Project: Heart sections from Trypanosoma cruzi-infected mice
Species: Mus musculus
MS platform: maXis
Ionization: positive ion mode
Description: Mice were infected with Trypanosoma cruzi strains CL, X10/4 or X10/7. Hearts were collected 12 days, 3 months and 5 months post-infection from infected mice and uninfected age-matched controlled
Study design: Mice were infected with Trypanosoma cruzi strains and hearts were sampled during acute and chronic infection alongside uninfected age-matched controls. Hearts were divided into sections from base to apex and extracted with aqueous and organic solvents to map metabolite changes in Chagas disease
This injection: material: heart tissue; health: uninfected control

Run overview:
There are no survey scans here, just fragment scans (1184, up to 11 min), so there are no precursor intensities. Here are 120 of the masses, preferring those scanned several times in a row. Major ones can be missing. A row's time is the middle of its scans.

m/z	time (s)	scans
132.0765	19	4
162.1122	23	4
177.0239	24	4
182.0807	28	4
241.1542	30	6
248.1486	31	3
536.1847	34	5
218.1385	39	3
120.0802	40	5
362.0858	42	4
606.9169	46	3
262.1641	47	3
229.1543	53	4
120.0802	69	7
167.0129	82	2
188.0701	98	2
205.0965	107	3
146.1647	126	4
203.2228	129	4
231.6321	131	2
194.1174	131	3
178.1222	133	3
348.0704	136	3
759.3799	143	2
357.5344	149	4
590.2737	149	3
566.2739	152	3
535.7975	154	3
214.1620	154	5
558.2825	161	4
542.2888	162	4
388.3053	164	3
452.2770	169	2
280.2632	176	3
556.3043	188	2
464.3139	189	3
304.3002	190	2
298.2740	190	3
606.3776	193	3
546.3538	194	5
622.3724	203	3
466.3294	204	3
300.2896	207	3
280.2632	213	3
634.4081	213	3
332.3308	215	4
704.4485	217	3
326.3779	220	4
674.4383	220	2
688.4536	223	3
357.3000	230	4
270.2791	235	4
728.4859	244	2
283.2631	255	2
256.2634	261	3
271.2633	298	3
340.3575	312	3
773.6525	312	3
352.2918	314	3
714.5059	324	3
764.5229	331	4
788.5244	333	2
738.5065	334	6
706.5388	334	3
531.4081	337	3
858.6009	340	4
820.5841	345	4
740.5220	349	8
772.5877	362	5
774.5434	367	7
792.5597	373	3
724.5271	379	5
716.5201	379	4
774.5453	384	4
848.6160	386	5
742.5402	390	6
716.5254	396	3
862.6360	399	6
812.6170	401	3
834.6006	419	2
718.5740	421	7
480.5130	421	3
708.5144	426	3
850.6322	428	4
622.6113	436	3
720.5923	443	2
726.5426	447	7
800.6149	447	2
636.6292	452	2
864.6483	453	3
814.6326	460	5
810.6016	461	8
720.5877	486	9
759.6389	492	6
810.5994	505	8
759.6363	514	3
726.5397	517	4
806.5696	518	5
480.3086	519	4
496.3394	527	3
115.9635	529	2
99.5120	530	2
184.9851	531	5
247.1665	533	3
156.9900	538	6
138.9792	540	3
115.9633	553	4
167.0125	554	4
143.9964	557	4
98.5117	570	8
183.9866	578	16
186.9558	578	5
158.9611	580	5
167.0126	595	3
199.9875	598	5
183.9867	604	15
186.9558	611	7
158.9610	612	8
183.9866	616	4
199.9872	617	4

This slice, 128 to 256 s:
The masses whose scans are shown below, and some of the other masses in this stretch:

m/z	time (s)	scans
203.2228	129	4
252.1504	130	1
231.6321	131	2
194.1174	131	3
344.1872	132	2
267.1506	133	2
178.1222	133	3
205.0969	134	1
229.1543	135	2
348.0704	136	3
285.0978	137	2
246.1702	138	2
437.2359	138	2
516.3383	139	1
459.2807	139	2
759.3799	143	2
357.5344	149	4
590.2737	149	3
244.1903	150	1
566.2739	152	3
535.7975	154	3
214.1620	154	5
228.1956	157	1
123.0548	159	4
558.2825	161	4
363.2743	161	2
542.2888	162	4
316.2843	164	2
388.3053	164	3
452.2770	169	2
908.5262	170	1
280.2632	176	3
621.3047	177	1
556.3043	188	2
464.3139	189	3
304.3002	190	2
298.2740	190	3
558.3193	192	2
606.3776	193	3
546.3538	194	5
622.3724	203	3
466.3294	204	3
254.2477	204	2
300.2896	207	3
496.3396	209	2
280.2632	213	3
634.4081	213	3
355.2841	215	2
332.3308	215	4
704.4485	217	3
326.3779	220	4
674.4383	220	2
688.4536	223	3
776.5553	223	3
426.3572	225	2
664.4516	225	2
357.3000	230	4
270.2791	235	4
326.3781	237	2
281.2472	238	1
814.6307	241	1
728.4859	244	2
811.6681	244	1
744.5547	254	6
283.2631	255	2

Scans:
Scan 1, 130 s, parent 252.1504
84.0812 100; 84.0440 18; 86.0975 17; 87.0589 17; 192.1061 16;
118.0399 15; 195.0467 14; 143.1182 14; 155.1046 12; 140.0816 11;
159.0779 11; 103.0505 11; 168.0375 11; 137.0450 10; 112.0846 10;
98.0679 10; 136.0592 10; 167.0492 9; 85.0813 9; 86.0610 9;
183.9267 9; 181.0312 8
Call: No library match. Formula: undetermined. By mass alone: 143.1182 C7H15N2O+, 86.0610 C4H8NO+, 84.0812 C5H10N+. Commonly read as 84.0812 (lysine or pipecolate immonium), though other structures fit.

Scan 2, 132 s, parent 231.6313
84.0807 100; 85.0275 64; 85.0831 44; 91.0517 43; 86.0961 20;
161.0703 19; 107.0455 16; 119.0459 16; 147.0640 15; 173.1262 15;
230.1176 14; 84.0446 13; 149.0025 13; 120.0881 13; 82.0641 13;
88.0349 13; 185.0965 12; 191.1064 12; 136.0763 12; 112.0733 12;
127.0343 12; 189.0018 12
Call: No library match. Formula: undetermined.

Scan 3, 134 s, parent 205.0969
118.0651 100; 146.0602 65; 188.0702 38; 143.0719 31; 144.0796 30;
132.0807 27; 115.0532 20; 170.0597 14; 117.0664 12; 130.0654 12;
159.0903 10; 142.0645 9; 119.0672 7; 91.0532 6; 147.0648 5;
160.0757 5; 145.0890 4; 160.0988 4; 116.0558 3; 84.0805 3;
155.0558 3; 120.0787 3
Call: Level 2: Tryptophan | C11H12N2O2 | [M+H]+ | NC(Cc1c[nH]c2ccccc12)C(=O)O Regioisomers cannot be ruled out by MS2.
Peak assignments: 188.0702 C11H10NO2+ (loss of NH3); 170.0597 C11H8NO+ (loss of H2O + NH3); 159.0903 C10H11N2+ tryptophan immonium; 146.0602 C9H8NO+ (loss of C2H5NO); 144.0796 C10H10N+ (loss of CH3NO2); 142.0645 C10H8N+ (loss of CH5NO2); 132.0807 C9H10N+ from *Cc1c[nH]c2ccccc12; 130.0654 C9H8N+ indolylmethyl (quinolinium); 118.0651 C8H8N+ from *c1c[nH]c2ccccc12; 117.0664 C4H9N2O2+ (loss of C7H4); 115.0532 C9H7+ (loss of C2H6N2O2); 91.0532 C7H7+

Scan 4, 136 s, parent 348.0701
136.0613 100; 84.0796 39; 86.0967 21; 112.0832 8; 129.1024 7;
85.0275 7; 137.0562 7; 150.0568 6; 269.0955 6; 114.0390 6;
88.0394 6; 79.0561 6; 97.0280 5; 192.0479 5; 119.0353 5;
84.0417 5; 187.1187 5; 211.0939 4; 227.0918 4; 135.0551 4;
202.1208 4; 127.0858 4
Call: [M+H]+ of C10H14N5O7P: adenosine 5'-monophosphate, Nc1ncnc2c1ncn2C1OC(COP(=O)(O)O)C(O)C1O, or an isomer much like it. Confidence 0.93.
Peak assignments: 187.1187 C7H15N4O2+; 137.0562 C3H9N2O4+; 129.1024 C6H13N2O+; 127.0858 C6H11N2O+; 97.0280 C5H5O2+; 88.0394 C3H6NO2+; 86.0967 C5H12N+; 85.0275 C4H5O2+; 84.0796 C5H10N+

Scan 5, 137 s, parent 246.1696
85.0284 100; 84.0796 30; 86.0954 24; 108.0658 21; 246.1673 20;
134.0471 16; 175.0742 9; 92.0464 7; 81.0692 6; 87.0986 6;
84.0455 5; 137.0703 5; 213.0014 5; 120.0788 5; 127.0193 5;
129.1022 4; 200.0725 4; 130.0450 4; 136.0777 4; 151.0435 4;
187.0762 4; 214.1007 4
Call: Composition C12H24NO4+; not identified further. Confidence 0.94.
Peak assignments: 246.1673 C12H24NO4+ (precursor); 120.0788 C8H10N+; 108.0658 C3H10NO3+; 86.0954 C5H12N+; 85.0284 C4H5O2+; 84.0796 C5H10N+; 81.0692 C6H9+

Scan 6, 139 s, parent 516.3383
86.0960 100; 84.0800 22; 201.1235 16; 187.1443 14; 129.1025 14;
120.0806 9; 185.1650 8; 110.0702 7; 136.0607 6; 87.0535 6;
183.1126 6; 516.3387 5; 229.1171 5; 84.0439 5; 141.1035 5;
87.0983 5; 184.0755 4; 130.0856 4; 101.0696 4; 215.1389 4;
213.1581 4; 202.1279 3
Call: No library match. Formula: undetermined. By mass alone: 129.1025 C6H13N2O+, 120.0806 C8H10N+, 87.0535 C3H7N2O+, 86.0960 C5H12N+, 84.0800 C5H10N+. Commonly read as 84.0800 (lysine or pipecolate immonium), though other structures fit.

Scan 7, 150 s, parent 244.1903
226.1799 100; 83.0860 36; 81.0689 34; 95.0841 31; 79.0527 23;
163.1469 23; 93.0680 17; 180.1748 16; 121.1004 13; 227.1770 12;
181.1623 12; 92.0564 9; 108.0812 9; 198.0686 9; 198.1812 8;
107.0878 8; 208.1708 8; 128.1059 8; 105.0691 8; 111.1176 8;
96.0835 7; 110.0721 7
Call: C13H26NO3+; most likely C13H25NO3 as [M+H]+. No structure assigned. Confidence 0.82.
Possible structures for C13H25NO3 [M+H]+ (probability): 13-amino-13-oxotridecanoic acid, NC(=O)CCCCCCCCCCCC(=O)O (in silico) 10%; 12-formamidododecanoic acid, O=CNCCCCCCCCCCCC(=O)O 5%; N-Undecanoylglycine, CCCCCCCCCCC(=O)NCC(=O)O 4%; not listed 81%
Peak assignments: 226.1799 C13H24NO2+ (loss of H2O); 180.1748 C12H22N+ (loss of CH2O2 + H2O); 163.1469 C12H19+; 128.1059 C7H14NO+; 121.1004 C9H13+; 111.1176 C8H15+; 108.0812 C7H10N+; 105.0691 C8H9+; 95.0841 C7H11+; 93.0680 C7H9+; 83.0860 C6H11+; 81.0689 C6H9+; 79.0527 C6H7+

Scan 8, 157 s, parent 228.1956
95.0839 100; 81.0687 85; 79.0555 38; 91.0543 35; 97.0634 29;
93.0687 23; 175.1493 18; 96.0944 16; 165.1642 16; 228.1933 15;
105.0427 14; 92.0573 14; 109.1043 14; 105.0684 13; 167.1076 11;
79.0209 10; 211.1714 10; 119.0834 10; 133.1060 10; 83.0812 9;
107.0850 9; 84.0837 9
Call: Composition C13H26NO2+; not identified further. Confidence 0.98.
Peak assignments: 228.1933 C13H26NO2+ (precursor); 165.1642 C12H21+ (loss of CH5NO2); 107.0850 C8H11+; 105.0684 C8H9+; 97.0634 C6H9O+; 95.0839 C7H11+; 93.0687 C7H9+; 91.0543 C7H7+; 81.0687 C6H9+

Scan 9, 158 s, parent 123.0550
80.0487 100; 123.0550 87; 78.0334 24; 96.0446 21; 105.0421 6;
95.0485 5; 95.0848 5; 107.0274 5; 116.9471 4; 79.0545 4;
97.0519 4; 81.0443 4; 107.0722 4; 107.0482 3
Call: Composition C6H7N2O+; not identified further. Confidence 1.00. Likely class: Pyridines and derivatives.
Peak assignments: 123.0550 C6H7N2O+ (precursor); 96.0446 C5H6NO+ (loss of HCN); 81.0443 C4H5N2+ (loss of C2H2O); 80.0487 C5H6N+ (loss of HNCO); 78.0334 C5H4N+ (loss of CH3NO)

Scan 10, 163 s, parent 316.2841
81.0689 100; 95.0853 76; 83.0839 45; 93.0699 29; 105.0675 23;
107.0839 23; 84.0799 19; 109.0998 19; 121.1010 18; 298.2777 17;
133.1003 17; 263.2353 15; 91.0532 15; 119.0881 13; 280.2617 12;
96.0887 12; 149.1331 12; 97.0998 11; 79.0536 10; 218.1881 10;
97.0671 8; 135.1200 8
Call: Composition C18H38NO3+; not identified further. Confidence 0.99.
Peak assignments: 280.2617 C18H34NO+ (loss of 2 H2O); 263.2353 C18H31O+ (loss of 2 H2O + NH3); 218.1881 C15H24N+; 133.1003 C10H13+; 121.1010 C9H13+; 109.0998 C8H13+; 107.0839 C8H11+; 97.0998 C7H13+; 95.0853 C7H11+; 93.0699 C7H9+; 91.0532 C7H7+; 84.0799 C5H10N+; 83.0839 C6H11+; 81.0689 C6H9+; 79.0536 C6H7+

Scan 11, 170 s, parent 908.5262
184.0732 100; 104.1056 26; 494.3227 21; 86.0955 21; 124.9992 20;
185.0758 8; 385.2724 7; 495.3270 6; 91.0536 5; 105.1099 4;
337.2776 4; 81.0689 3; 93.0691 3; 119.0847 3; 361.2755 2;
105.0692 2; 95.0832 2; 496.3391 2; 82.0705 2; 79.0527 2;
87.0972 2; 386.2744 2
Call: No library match. Formula: undetermined. By mass alone: 104.1056 C5H14NO+, 86.0955 C5H12N+. Commonly read as 104.1056 (choline), though other structures fit.

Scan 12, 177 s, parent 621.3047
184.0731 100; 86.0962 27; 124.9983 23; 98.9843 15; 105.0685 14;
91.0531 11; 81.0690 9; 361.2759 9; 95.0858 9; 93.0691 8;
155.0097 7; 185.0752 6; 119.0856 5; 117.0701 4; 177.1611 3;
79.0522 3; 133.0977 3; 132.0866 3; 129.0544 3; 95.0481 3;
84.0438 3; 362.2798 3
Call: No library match. Formula: undetermined. By mass alone: 119.0856 C9H11+, 95.0858 C7H11+, 86.0962 C5H12N+.

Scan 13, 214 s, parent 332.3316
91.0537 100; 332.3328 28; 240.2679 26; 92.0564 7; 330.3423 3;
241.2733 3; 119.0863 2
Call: [M]+ of C23H42N: Benzyl-dimethyl-tetradecylammonium, CCCCCCCCCCCCCC[N+](C)(C)Cc1ccccc1, or an isomer much like it. Confidence 0.92. Likely class: Benzene and substituted derivatives.
Peak assignments: 332.3328 C23H42N+ (precursor); 240.2679 C16H34N+ (loss of C7H8); 91.0537 C7H7+

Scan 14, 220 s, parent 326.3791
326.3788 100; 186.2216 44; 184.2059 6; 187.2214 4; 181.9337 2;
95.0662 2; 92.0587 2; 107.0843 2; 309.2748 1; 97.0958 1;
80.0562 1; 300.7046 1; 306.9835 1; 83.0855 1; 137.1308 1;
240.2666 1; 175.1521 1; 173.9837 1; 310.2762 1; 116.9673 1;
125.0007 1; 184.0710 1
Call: [M]+ of C22H48N: Didecyl-dimethylammonium, CCCCCCCCCC[N+](C)(C)CCCCCCCCCC, or an isomer much like it. Confidence 0.97. Likely class: Organonitrogen compounds.
Possible structures for C22H48N [M]+ (probability): Didecyl-dimethylammonium, CCCCCCCCCC[N+](C)(C)CCCCCCCCCC 42%; not listed 58%
Peak assignments: 326.3788 C22H48N+ (precursor); 186.2216 C12H28N+; 184.2059 C12H26N+

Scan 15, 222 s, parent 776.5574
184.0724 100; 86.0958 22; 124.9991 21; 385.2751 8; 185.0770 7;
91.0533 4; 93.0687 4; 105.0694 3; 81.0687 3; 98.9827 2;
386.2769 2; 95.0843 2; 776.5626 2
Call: Composition C45H79NO7P+; not identified further. Confidence 0.98. Likely class: Glycerophospholipids.
Peak assignments: 776.5626 C45H79NO7P+ (precursor); 86.0958 C5H12N+

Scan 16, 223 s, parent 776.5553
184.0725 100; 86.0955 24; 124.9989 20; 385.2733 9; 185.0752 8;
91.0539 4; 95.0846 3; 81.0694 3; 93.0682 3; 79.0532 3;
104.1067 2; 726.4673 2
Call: Composition C45H79NO7P+; not identified further. Confidence 0.98.
Peak assignments: 385.2733 C25H37O3+; 86.0955 C5H12N+

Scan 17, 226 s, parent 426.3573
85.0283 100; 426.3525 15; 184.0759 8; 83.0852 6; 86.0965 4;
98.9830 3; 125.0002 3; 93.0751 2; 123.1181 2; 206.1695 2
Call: Composition C25H48NO4+; not identified further. Confidence 1.00. Likely class: Fatty Acyls.
Peak assignments: 426.3525 C25H48NO4+ (precursor); 86.0965 C5H12N+; 85.0283 C4H5O2+; 83.0852 C6H11+

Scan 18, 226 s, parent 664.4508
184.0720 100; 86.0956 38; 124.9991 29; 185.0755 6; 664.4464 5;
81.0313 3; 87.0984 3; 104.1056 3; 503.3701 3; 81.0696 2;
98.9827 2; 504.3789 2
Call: Probably PC 26:1;O, C34H66NO9P, as [M+H]+. Confidence 0.77.
Peak assignments: 664.4464 C34H67NO9P+ (precursor); 86.0956 C5H12N+

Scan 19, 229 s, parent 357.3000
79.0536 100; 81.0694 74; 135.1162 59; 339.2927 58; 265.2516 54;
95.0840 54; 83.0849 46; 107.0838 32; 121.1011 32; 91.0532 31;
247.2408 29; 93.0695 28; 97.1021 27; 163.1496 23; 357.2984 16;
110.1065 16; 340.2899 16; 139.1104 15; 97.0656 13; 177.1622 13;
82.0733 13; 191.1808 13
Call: C21H40O4, [M+H]+: MG 18:1 or an isomer (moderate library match). (monoacylglycerol).
Peak assignments: 357.2984 C21H41O4+ (precursor); 265.2516 C18H33O+ (loss of C3H8O3); 247.2408 C18H31+; 139.1104 C9H15O+; 135.1162 C10H15+; 121.1011 C9H13+; 107.0838 C8H11+; 97.1021 C7H13+; 97.0656 C6H9O+; 95.0840 C7H11+; 93.0695 C7H9+; 83.0849 C6H11+; 81.0694 C6H9+; 79.0536 C6H7+

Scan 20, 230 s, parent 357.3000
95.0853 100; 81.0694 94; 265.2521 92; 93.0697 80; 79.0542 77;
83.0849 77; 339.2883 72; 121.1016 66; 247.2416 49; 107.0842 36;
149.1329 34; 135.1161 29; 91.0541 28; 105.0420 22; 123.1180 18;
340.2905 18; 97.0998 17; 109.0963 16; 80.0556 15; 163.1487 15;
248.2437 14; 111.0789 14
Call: Tentative: MG 18:1 (C21H40O4, [M+H]+). Double-bond position and branching are not determined.
Peak assignments: 339.2883 C21H39O3+ (loss of H2O); 265.2521 C18H33O+ (loss of C3H8O3); 247.2416 C18H31+; 163.1487 C12H19+; 149.1329 C11H17+; 135.1161 C10H15+; 121.1016 C9H13+; 111.0789 C7H11O+; 107.0842 C8H11+; 97.0998 C7H13+; 95.0853 C7H11+; 93.0697 C7H9+; 83.0849 C6H11+; 81.0694 C6H9+

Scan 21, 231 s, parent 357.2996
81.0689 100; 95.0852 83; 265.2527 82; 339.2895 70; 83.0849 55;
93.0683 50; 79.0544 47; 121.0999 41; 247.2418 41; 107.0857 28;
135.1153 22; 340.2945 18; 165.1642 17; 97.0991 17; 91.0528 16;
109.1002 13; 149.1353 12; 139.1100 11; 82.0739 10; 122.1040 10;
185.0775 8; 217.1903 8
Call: [M+H]+ of C21H40O4. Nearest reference: MG 18:1; the fit is partial.
Peak assignments: 339.2895 C21H39O3+ (loss of H2O); 265.2527 C18H33O+ (loss of C3H8O3); 247.2418 C18H31+; 165.1642 C12H21+; 139.1100 C9H15O+; 135.1153 C10H15+; 121.0999 C9H13+; 109.1002 C8H13+; 107.0857 C8H11+; 95.0852 C7H11+; 93.0683 C7H9+; 83.0849 C6H11+; 81.0689 C6H9+; 79.0544 C6H7+

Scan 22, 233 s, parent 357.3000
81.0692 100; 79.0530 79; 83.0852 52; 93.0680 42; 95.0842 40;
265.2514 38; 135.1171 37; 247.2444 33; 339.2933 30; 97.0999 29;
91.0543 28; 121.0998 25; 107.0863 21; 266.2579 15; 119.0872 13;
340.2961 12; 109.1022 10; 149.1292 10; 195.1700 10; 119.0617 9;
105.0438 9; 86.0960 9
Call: Tentative: MG 18:1 (C21H40O4, [M+H]+). Double-bond position and branching are not determined. (monoacylglycerol).
Peak assignments: 265.2514 C18H33O+ (loss of C3H8O3); 135.1171 C10H15+; 121.0998 C9H13+; 107.0863 C8H11+; 97.0999 C7H13+; 95.0842 C7H11+; 93.0680 C7H9+; 83.0852 C6H11+; 81.0692 C6H9+; 79.0530 C6H7+

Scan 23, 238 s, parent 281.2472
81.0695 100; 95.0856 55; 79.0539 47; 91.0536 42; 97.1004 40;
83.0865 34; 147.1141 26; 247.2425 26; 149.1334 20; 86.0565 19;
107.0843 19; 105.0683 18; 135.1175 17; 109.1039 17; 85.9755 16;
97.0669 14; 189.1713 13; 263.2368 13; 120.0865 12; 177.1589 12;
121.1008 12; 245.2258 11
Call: Composition C18H33O2+; not identified further. Confidence 1.00.
Peak assignments: 263.2368 C18H31O+ (loss of H2O); 245.2258 C18H29+ (loss of 2 H2O); 135.1175 C10H15+; 121.1008 C9H13+; 107.0843 C8H11+; 105.0683 C8H9+; 97.1004 C7H13+; 95.0856 C7H11+; 91.0536 C7H7+; 83.0865 C6H11+; 81.0695 C6H9+; 79.0539 C6H7+

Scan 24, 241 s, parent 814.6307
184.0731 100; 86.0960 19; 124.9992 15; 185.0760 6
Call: Lipid: PC 38:2 (C46H88NO8P, [M+H]+).
Peak assignments: 86.0960 C5H12N+

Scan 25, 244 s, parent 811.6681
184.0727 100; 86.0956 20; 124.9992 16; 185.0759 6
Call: Fragments are those of a sphingomyelin. Mass fits SM 42:3;O2, C47H91N2O6P, as [M+H]+.
Peak assignments: 86.0956 C5H12N+

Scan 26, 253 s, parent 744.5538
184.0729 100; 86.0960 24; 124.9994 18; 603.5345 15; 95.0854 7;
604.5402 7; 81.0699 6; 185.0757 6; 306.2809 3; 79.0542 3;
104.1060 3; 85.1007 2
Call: Composition C41H79NO8P+; not identified further. Confidence 0.99. Likely class: Glycerophospholipids.
Peak assignments: 603.5345 C39H71O4+; 95.0854 C7H11+; 86.0960 C5H12N+; 81.0699 C6H9+

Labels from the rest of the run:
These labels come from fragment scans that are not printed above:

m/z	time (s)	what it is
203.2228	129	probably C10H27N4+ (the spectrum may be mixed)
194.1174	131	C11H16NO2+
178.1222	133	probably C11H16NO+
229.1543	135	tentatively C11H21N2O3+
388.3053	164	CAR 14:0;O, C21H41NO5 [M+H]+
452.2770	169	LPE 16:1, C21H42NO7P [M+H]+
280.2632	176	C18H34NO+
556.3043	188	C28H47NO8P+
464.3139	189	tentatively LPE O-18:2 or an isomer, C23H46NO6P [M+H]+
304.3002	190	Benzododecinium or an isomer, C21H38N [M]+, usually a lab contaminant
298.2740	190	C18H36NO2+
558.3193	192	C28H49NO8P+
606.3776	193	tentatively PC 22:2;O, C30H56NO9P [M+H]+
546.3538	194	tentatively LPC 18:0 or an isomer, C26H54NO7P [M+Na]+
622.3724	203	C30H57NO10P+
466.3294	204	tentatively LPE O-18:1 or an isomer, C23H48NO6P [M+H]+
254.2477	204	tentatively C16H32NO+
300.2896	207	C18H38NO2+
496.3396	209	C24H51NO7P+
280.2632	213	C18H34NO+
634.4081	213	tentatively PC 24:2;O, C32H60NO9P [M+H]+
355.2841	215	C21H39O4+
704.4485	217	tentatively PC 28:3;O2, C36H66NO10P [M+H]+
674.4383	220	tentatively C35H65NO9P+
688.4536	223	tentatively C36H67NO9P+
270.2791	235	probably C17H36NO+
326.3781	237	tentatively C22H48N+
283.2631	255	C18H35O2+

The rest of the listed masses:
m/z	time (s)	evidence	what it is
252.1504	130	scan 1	unknown
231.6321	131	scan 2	unknown
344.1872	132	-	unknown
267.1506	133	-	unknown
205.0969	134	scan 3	putatively Tryptophan, C11H12N2O2 [M+H]+
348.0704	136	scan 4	adenosine 5'-monophosphate or an isomer, C10H14N5O7P [M+H]+
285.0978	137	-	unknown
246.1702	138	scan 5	C12H24NO4+
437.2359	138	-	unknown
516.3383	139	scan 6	unknown
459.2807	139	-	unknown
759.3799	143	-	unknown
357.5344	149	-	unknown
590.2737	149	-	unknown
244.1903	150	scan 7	probably C13H25NO3 [M+H]+
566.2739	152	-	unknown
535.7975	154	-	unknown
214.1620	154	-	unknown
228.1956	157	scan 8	C13H26NO2+
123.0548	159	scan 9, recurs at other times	C6H7N2O+ (perhaps background, or a peak's tail)
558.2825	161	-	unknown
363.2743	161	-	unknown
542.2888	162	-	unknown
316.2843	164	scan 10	C18H38NO3+
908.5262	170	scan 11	unknown
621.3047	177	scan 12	unknown
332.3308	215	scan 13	Benzyl-dimethyl-tetradecylammonium or an isomer, C23H42N [M]+, usually a lab contaminant
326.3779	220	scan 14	Didecyl-dimethylammonium or an isomer, C22H48N [M]+, usually a lab contaminant
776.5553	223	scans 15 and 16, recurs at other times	C45H79NO7P+ (perhaps background, or a peak's tail)
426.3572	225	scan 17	C25H48NO4+
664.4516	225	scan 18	likely PC 26:1;O, C34H66NO9P [M+H]+
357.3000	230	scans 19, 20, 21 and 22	tentatively MG 18:1 or an isomer, C21H40O4 [M+H]+
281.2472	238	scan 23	C18H33O2+
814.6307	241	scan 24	PC 38:2, C46H88NO8P [M+H]+
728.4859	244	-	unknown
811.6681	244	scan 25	SM 42:3;O2, C47H91N2O6P [M+H]+
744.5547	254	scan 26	C41H79NO8P+